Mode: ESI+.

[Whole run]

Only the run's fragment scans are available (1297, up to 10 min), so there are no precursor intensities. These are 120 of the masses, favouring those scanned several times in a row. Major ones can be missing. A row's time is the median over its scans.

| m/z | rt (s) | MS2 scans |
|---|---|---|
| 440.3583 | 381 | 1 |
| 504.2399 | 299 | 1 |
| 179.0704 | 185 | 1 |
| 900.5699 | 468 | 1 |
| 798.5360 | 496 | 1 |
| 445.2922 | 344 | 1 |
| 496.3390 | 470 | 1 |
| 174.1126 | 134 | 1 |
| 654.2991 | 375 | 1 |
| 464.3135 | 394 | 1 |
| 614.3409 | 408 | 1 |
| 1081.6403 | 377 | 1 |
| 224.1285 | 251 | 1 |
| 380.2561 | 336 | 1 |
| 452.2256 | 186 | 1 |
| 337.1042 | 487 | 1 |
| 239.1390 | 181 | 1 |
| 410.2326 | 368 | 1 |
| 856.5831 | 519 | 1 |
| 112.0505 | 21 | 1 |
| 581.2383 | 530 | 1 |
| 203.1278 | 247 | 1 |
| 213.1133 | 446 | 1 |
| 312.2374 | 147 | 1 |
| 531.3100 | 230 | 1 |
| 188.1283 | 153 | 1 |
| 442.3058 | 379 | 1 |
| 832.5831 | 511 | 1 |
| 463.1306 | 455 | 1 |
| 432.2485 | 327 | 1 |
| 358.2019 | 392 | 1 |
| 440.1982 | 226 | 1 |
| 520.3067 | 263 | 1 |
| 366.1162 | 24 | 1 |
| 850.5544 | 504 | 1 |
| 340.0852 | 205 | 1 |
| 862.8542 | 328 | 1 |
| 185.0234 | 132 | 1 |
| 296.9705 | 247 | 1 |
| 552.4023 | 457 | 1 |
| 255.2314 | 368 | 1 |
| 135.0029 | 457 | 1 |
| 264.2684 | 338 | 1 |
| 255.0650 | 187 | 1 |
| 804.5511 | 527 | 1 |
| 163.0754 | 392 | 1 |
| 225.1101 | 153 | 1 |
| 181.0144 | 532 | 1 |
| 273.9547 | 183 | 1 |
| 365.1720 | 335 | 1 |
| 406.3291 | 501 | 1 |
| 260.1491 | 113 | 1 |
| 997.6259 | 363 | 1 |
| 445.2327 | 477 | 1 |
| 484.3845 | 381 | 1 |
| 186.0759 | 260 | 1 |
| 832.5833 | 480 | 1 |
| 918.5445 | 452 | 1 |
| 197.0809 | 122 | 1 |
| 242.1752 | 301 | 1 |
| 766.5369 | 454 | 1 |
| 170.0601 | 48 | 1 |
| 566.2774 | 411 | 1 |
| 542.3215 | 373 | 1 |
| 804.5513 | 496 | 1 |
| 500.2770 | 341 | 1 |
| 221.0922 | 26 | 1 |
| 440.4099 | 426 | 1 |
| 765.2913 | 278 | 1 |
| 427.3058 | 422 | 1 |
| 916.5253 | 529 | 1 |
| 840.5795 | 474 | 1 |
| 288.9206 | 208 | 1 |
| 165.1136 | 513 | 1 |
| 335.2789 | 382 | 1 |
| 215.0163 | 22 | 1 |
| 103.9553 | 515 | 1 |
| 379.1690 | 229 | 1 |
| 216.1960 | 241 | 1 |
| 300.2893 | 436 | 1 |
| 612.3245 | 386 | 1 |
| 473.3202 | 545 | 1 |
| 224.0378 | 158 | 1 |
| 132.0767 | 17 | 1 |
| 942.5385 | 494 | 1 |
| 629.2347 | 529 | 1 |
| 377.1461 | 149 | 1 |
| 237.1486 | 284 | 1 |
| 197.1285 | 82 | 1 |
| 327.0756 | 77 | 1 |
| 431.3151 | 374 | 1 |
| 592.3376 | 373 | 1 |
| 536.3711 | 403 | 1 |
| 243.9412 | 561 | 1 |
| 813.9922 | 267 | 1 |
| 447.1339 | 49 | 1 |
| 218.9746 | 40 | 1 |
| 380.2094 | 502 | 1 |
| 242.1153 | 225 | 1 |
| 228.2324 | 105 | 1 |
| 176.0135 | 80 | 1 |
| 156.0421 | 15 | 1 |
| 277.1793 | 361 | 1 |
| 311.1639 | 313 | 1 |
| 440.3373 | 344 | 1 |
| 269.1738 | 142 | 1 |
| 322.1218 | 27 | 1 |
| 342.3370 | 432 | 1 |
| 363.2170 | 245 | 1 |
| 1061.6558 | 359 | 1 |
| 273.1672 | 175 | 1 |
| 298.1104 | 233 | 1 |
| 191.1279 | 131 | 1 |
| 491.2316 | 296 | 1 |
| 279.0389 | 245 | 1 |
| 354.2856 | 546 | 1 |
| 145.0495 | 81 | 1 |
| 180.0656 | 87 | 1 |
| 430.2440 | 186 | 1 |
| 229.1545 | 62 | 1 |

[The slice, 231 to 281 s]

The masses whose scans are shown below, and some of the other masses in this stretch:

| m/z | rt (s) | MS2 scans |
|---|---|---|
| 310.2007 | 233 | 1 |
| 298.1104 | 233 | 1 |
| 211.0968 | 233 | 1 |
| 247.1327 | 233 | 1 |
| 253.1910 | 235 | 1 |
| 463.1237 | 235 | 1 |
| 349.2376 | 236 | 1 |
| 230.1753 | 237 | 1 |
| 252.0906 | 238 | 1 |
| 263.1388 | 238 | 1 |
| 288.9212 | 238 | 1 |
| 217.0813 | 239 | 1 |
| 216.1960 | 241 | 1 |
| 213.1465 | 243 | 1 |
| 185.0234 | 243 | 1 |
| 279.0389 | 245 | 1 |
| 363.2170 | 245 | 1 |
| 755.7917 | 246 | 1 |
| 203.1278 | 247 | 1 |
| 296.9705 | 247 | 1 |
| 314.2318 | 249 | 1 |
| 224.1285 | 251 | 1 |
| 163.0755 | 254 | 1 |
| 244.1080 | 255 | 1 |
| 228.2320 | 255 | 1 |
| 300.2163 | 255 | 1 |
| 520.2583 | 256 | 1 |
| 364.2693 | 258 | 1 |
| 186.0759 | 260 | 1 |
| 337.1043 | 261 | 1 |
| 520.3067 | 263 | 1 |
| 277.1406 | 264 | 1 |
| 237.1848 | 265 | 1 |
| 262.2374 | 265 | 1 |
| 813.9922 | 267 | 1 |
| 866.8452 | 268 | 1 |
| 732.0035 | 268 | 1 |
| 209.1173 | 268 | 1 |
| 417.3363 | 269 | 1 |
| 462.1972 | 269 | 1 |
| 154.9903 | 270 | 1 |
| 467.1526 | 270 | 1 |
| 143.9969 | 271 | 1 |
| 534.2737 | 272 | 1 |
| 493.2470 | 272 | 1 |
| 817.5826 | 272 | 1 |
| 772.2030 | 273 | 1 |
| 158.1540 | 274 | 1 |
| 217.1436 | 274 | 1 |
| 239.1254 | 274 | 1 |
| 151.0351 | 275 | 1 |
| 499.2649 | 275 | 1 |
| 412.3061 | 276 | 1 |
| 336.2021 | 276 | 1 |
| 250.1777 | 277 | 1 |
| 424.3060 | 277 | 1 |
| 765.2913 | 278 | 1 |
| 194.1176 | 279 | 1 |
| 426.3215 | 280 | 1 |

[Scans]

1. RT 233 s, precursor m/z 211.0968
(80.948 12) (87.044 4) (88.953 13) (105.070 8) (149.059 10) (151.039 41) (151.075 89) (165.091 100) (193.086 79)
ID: C11H15O4+; most likely C11H14O4 as [M+H]+. No structure assigned. Likely class: Phenylpropanoic acids.
Peaks:
m/z 193.086 C11H13O3+
m/z 165.091 C10H13O2+
m/z 151.075 C9H11O2+
m/z 151.039 C8H7O3+
m/z 149.059 C9H9O2+
m/z 105.070 C8H9+
m/z 87.044 C4H7O2+

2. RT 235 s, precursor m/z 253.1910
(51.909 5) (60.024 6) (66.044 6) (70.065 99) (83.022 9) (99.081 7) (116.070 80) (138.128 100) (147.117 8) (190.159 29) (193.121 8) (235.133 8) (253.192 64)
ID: Ion formula probably C14H25N2O2+. Likely class: Carboxylic acids and derivatives.
Peaks:
m/z 253.192 C14H25N2O2+ precursor
m/z 190.159 C13H20N+
m/z 147.117 C11H15+
m/z 138.128 C9H16N+
m/z 116.070 C5H10NO2+
m/z 99.081 C6H11O+
m/z 70.065 C4H8N+

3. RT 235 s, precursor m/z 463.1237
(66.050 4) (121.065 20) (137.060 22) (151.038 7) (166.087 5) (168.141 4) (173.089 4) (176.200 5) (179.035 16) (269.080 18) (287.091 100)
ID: Composition C22H23O11+; not identified further. Likely class: Isoflavonoids.
Peaks:
m/z 287.091 C16H15O5+
m/z 269.080 C16H13O4+
m/z 179.035 C9H7O4+
m/z 151.038 C8H7O3+
m/z 137.060 C8H9O2+
m/z 121.065 C8H9O+

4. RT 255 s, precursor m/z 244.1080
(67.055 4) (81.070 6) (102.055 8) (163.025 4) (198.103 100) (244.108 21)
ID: Composition C13H14N3O2+; not identified further.
Structure candidates for C13H13N3O2 [M+H]+, most likely first:
3-phenyl-2-[(pyrimidin-2-yl)amino]propanoic acid, O=C(O)C(Cc1ccccc1)Nc1ncccn1, p=0.25
2-hydroxy-2-phenyl-N-(pyrazin-2-ylmethyl)acetamide, O=C(NCc1cnccn1)C(O)c1ccccc1, p=0.07
3-phenyl-2-(pyrazin-2-ylamino)propanoic acid, O=C(O)C(Cc1ccccc1)Nc1cnccn1, p=0.04
none of these, p=0.64
Peaks:
m/z 244.108 C13H14N3O2+ precursor
m/z 198.103 C12H12N3+
m/z 102.055 C4H8NO2+
m/z 81.070 C6H9+
m/z 67.055 C5H7+

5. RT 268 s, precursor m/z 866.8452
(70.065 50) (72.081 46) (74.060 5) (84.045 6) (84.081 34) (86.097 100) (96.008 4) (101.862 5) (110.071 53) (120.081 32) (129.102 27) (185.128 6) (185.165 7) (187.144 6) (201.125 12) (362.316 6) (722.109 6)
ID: Small ions: 129.102 C6H13N2O+, 120.081 C8H10N+, 110.071 C5H8N3+, 86.097 C5H12N+, 84.081 C5H10N+, 72.081 C4H10N+, 70.065 C4H8N+.

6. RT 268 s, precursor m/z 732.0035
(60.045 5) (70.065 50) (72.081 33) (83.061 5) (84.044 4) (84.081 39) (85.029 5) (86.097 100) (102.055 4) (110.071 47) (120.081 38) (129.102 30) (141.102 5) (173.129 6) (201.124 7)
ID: Small ions: 129.102 C6H13N2O+, 120.081 C8H10N+, 110.071 C5H8N3+, 86.097 C5H12N+, 84.081 C5H10N+, 83.061 C4H7N2+, 72.081 C4H10N+, 70.065 C4H8N+.

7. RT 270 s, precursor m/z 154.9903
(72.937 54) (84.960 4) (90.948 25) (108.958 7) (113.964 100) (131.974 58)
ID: Reads as inorganic or metal-containing ion.

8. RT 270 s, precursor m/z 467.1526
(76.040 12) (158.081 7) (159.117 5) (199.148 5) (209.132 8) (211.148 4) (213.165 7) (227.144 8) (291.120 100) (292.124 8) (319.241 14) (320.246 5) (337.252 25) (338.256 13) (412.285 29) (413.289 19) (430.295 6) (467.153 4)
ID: C20H28NaO11+; most likely C20H28O11 as [M+Na]+. No structure assigned. Some main peaks are unassigned, so the spectrum may be mixed.

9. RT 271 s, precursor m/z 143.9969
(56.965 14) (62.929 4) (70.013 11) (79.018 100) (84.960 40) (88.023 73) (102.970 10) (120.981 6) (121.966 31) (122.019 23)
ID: Reads as inorganic or metal-containing ion. A better scan would help confirm this.

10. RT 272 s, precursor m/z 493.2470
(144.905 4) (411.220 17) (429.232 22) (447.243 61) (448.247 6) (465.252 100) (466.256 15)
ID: Neutral losses: CO to 465.252, CH2O2 to 447.243, CH2O2 + H2O to 429.232.

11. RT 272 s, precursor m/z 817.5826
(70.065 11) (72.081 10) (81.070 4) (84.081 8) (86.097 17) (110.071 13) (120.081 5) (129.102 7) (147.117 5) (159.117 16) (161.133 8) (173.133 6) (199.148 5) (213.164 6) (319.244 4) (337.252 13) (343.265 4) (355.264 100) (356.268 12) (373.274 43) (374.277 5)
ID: Small ions: 173.133 C13H17+, 161.133 C12H17+, 159.117 C12H15+, 147.117 C11H15+, 129.102 C6H13N2O+, 120.081 C8H10N+, 110.071 C5H8N3+, 86.097 C5H12N+, 84.081 C5H10N+, 72.081 C4H10N+, 70.065 C4H8N+.

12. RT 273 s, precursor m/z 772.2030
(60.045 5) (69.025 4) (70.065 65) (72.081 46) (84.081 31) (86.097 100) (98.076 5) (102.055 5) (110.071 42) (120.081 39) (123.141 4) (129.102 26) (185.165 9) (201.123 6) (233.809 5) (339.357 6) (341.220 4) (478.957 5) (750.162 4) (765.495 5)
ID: Small ions: 129.102 C6H13N2O+, 120.081 C8H10N+, 110.071 C5H8N3+, 102.055 C4H8NO2+, 86.097 C5H12N+, 84.081 C5H10N+, 72.081 C4H10N+, 70.065 C4H8N+, 60.045 C2H6NO+.

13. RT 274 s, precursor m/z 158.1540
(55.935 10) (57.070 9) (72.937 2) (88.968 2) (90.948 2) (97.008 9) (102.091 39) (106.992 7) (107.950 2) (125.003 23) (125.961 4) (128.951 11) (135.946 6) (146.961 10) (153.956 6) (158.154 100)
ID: C9H20NO+; most likely C9H19NO as [M+H]+. No structure assigned.

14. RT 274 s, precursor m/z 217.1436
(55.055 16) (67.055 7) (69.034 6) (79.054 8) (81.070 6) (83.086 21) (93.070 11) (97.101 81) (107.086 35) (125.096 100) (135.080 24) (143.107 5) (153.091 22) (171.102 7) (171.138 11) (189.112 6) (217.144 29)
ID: [M+H]+ of C11H20O4; best candidate, uncertain: azelaic acid monoethyl ester, CCOC(=O)CCCCCCCC(=O)O.
Structure candidates for C11H20O4 [M+H]+, most likely first:
azelaic acid monoethyl ester, CCOC(=O)CCCCCCCC(=O)O, p=0.55
Undecanedioic acid, O=C(O)CCCCCCCCCC(=O)O, p=0.03
none of these, p=0.42
Peaks:
m/z 217.144 C11H21O4+ precursor
m/z 189.112 C9H17O4+
m/z 171.138 C10H19O2+
m/z 171.102 C9H15O3+
m/z 153.091 C9H13O2+
m/z 143.107 C8H15O2+
m/z 135.080 C9H11O+
m/z 125.096 C8H13O+
m/z 107.086 C8H11+
m/z 97.101 C7H13+
m/z 93.070 C7H9+
m/z 83.086 C6H11+
m/z 81.070 C6H9+
m/z 79.054 C6H7+
m/z 69.034 C4H5O+
m/z 67.055 C5H7+
m/z 55.055 C4H7+

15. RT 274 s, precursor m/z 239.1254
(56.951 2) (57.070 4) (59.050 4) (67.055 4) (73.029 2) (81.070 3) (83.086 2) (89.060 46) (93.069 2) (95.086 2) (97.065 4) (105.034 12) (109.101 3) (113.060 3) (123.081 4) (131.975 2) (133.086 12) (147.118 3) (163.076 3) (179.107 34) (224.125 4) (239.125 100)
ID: Comes out with scan 14, and the two masses fit one molecule, C11H20O4, as [M+H]+ there and [M+Na]+ here. Going by this scan only: [M+Na]+ of C11H20O4; best candidate, uncertain: Dimethyl azelate, COC(=O)CCCCCCCC(=O)OC. Likely class: Fatty Acyls. Another ion of the same compound would help confirm this.
Peaks:
m/z 239.125 C11H20NaO4+ precursor
m/z 179.107 C11H15O2+
m/z 133.086 C6H13O3+
m/z 123.081 C8H11O+
m/z 113.060 C6H9O2+
m/z 109.101 C8H13+
m/z 105.034 C7H5O+
m/z 97.065 C6H9O+
m/z 95.086 C7H11+
m/z 93.069 C7H9+
m/z 89.060 C4H9O2+
m/z 83.086 C6H11+
m/z 81.070 C6H9+
m/z 73.029 C3H5O2+
m/z 67.055 C5H7+
m/z 59.050 C3H7O+
m/z 57.070 C4H9+

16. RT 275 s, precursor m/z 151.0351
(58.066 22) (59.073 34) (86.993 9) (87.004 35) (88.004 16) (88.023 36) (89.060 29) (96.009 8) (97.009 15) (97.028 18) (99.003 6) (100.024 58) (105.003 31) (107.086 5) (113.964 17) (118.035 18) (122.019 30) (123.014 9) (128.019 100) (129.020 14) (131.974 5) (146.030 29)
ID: Likely magnesium adduct ion: MgC5H7N2O2+.

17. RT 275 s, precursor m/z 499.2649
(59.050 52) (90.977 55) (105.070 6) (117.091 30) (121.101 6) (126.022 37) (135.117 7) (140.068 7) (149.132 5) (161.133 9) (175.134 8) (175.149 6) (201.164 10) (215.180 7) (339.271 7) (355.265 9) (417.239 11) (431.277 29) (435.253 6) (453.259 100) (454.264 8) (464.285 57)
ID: Ion formula probably C27H40NaO7+. A better scan would help confirm this.

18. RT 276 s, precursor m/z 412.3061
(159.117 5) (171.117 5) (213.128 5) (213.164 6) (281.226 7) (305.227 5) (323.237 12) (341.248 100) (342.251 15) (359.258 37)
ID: [M+NH4]+ of C23H38O5; best candidate, uncertain: Norcholic acid, CC(CC(=O)O)C1CCC2C3C(O)CC4CC(O)CCC4(C)C3CC(O)C12C. Likely class: Steroids and steroid derivatives.
Structure candidates for C23H38O5 [M+NH4]+, most likely first:
Norcholic acid, CC(CC(=O)O)C1CCC2C3C(O)CC4CC(O)CCC4(C)C3CC(O)C12C, p=0.62
Noravicholic acid, CC(CC(=O)O)C1C(O)CC2C3C(O)CC4CC(O)CCC4(C)C3CCC21C, p=0.08
CC(CCC(=O)O)C1CCC2C1C(O)CC1C2C(O)CC2CC(O)CCC21C, p=0.05
CC12CCC(O)CC1CC(O)C1C2CC(O)C2(C)C(CCCC(=O)O)CCC12, p=0.03
CC(CCC(=O)O)C1CCC2C3C(O)CC4CC(O)CCC4C3CC(O)C12C, p=0.03
none of these, p=0.19
Peaks:
m/z 359.258 C23H35O3+
m/z 341.248 C23H33O2+
m/z 323.237 C23H31O+
m/z 281.226 C21H29+
m/z 213.164 C16H21+
m/z 213.128 C15H17O+
m/z 171.117 C13H15+
m/z 159.117 C12H15+

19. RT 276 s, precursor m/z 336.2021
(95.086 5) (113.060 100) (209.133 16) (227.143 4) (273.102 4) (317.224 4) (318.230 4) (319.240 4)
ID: Small ions: 113.060 C6H9O2+. Candidate ion formulas, none certain: C15H30NO7+ 0.13.

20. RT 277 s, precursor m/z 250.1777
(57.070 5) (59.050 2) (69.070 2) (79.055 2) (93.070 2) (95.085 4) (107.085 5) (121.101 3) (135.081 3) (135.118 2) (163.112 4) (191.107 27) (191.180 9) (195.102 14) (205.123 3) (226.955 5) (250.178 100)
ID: Composition C13H25NNaO2+; not identified further. Another ion of the same compound would help confirm this.

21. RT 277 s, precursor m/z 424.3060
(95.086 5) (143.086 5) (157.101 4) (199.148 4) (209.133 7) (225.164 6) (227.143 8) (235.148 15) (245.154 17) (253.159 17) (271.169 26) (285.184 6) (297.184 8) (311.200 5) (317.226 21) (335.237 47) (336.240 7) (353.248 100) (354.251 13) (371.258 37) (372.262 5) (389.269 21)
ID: [M+NH4]+ of C24H38O5; best candidate, uncertain: 7-Ketodeoxycholic acid, CC(CCC(=O)O)C1CCC2C3C(=O)CC4CC(O)CCC4(C)C3CC(O)C12C. Likely class: Steroids and steroid derivatives.
Structure candidates for C24H38O5 [M+NH4]+, most likely first:
7-Ketodeoxycholic acid, CC(CCC(=O)O)C1CCC2C3C(=O)CC4CC(O)CCC4(C)C3CC(O)C12C, p=0.67
none of these, p=0.33
Peaks:
m/z 389.269 C24H37O4+
m/z 371.258 C24H35O3+
m/z 353.248 C24H33O2+
m/z 335.237 C24H31O+
m/z 311.200 C21H27O2+
m/z 227.143 C16H19O+
m/z 225.164 C17H21+
m/z 209.133 C16H17+
m/z 199.148 C15H19+
m/z 157.101 C12H13+
m/z 143.086 C11H11+
m/z 95.086 C7H11+

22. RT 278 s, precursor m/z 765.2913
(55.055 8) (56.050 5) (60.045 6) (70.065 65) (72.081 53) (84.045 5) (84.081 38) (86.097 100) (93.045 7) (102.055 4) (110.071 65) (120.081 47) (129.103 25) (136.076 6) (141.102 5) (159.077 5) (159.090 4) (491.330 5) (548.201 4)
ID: Small ions: 136.076 C8H10NO+, 129.103 C6H13N2O+, 120.081 C8H10N+, 110.071 C5H8N3+, 93.045 C5H5N2+, 86.097 C5H12N+, 84.081 C5H10N+, 72.081 C4H10N+, 70.065 C4H8N+, 60.045 C2H6NO+, 56.050 C3H6N+, 55.055 C4H7+.

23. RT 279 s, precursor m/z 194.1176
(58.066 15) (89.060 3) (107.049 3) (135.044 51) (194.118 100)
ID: [M]+ of C11H16NO2; best candidate, uncertain: (4-carboxyphenyl)methyl-trimethylazanium, C[N+](C)(C)Cc1ccc(C(=O)O)cc1.
Structure candidates for C11H16NO2 [M]+, most likely first:
(4-carboxyphenyl)methyl-trimethylazanium, C[N+](C)(C)Cc1ccc(C(=O)O)cc1, p=0.58
(3-carboxyphenyl)methyl-trimethylazanium, C[N+](C)(C)Cc1cccc(C(=O)O)c1, p=0.06
none of these, p=0.36
Peaks:
m/z 194.118 C11H16NO2+ precursor
m/z 135.044 C8H7O2+
m/z 107.049 C7H7O+
m/z 58.066 C3H8N+

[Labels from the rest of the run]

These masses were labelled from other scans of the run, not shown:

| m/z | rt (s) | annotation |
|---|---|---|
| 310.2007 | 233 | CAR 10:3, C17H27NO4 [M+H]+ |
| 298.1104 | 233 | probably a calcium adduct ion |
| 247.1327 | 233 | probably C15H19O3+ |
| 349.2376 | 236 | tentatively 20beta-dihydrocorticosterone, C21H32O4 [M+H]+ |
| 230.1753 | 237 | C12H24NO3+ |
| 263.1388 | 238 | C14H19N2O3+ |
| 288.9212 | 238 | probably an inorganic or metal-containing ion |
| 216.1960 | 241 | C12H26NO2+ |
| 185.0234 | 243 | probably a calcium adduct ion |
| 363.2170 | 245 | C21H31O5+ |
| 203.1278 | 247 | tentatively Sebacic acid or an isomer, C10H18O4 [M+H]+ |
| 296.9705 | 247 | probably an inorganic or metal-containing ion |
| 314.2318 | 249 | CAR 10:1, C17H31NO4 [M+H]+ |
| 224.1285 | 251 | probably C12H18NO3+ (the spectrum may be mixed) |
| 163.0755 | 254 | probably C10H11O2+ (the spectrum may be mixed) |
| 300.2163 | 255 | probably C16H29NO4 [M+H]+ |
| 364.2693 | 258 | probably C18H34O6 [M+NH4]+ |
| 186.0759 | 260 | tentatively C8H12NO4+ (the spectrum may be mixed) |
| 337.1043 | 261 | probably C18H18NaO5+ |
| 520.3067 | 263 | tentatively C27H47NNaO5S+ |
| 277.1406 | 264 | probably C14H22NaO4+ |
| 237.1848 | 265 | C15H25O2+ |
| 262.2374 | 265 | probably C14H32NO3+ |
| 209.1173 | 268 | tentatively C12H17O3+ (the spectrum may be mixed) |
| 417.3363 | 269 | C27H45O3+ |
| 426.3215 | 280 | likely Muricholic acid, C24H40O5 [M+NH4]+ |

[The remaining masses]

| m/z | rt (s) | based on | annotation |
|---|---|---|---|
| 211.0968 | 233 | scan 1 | probably C11H14O4 [M+H]+ |
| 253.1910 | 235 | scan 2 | tentatively C14H25N2O2+ |
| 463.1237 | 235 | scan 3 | C22H23O11+ |
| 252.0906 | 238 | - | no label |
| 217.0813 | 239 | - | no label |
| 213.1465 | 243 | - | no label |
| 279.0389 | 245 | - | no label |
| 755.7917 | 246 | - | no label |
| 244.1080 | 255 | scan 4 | C13H14N3O2+ |
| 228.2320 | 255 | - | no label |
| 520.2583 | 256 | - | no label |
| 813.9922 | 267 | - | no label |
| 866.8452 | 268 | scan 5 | no label |
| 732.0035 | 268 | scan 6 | no label |
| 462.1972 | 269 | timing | probably [M+NH4]+ of the molecule that gives 467.1526 (C20H28O11) |
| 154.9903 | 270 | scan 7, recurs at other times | probably an inorganic or metal-containing ion (perhaps background, or a peak's tail) |
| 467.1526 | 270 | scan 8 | probably C20H28O11 [M+Na]+ (the spectrum may be mixed) |
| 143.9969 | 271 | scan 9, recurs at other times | probably an inorganic or metal-containing ion (perhaps background, or a peak's tail) |
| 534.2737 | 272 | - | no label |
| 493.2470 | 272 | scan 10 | no label |
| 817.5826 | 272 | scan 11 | no label |
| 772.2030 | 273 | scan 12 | no label |
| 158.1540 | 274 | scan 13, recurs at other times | probably C9H19NO [M+H]+ (perhaps background, or a peak's tail) |
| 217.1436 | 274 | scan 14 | tentatively azelaic acid monoethyl ester, C11H20O4 [M+H]+ |
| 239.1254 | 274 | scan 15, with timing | tentatively Dimethyl azelate, C11H20O4 [M+Na]+, though it may just be [M+Na]+ of the molecule that gives 217.1436 (tentatively azelaic acid monoethyl ester) |
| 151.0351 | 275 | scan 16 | probably a magnesium adduct ion |
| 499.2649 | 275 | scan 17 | tentatively C27H40NaO7+ |
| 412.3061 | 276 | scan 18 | tentatively Norcholic acid, C23H38O5 [M+NH4]+ |
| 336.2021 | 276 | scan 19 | no label |
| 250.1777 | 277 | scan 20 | probably C13H25NNaO2+ |
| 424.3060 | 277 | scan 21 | tentatively 7-Ketodeoxycholic acid, C24H38O5 [M+NH4]+ |
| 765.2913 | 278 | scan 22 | no label |
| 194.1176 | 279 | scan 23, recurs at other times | tentatively (4-carboxyphenyl)methyl-trimethylazanium, C11H16NO2 [M]+, usually a lab contaminant (perhaps background, or a peak's tail) |

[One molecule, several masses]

- At 270 s, 2 masses probably come from one molecule, C20H28O11: 467.1526 [M+Na]+ and 462.1972 [M+NH4]+.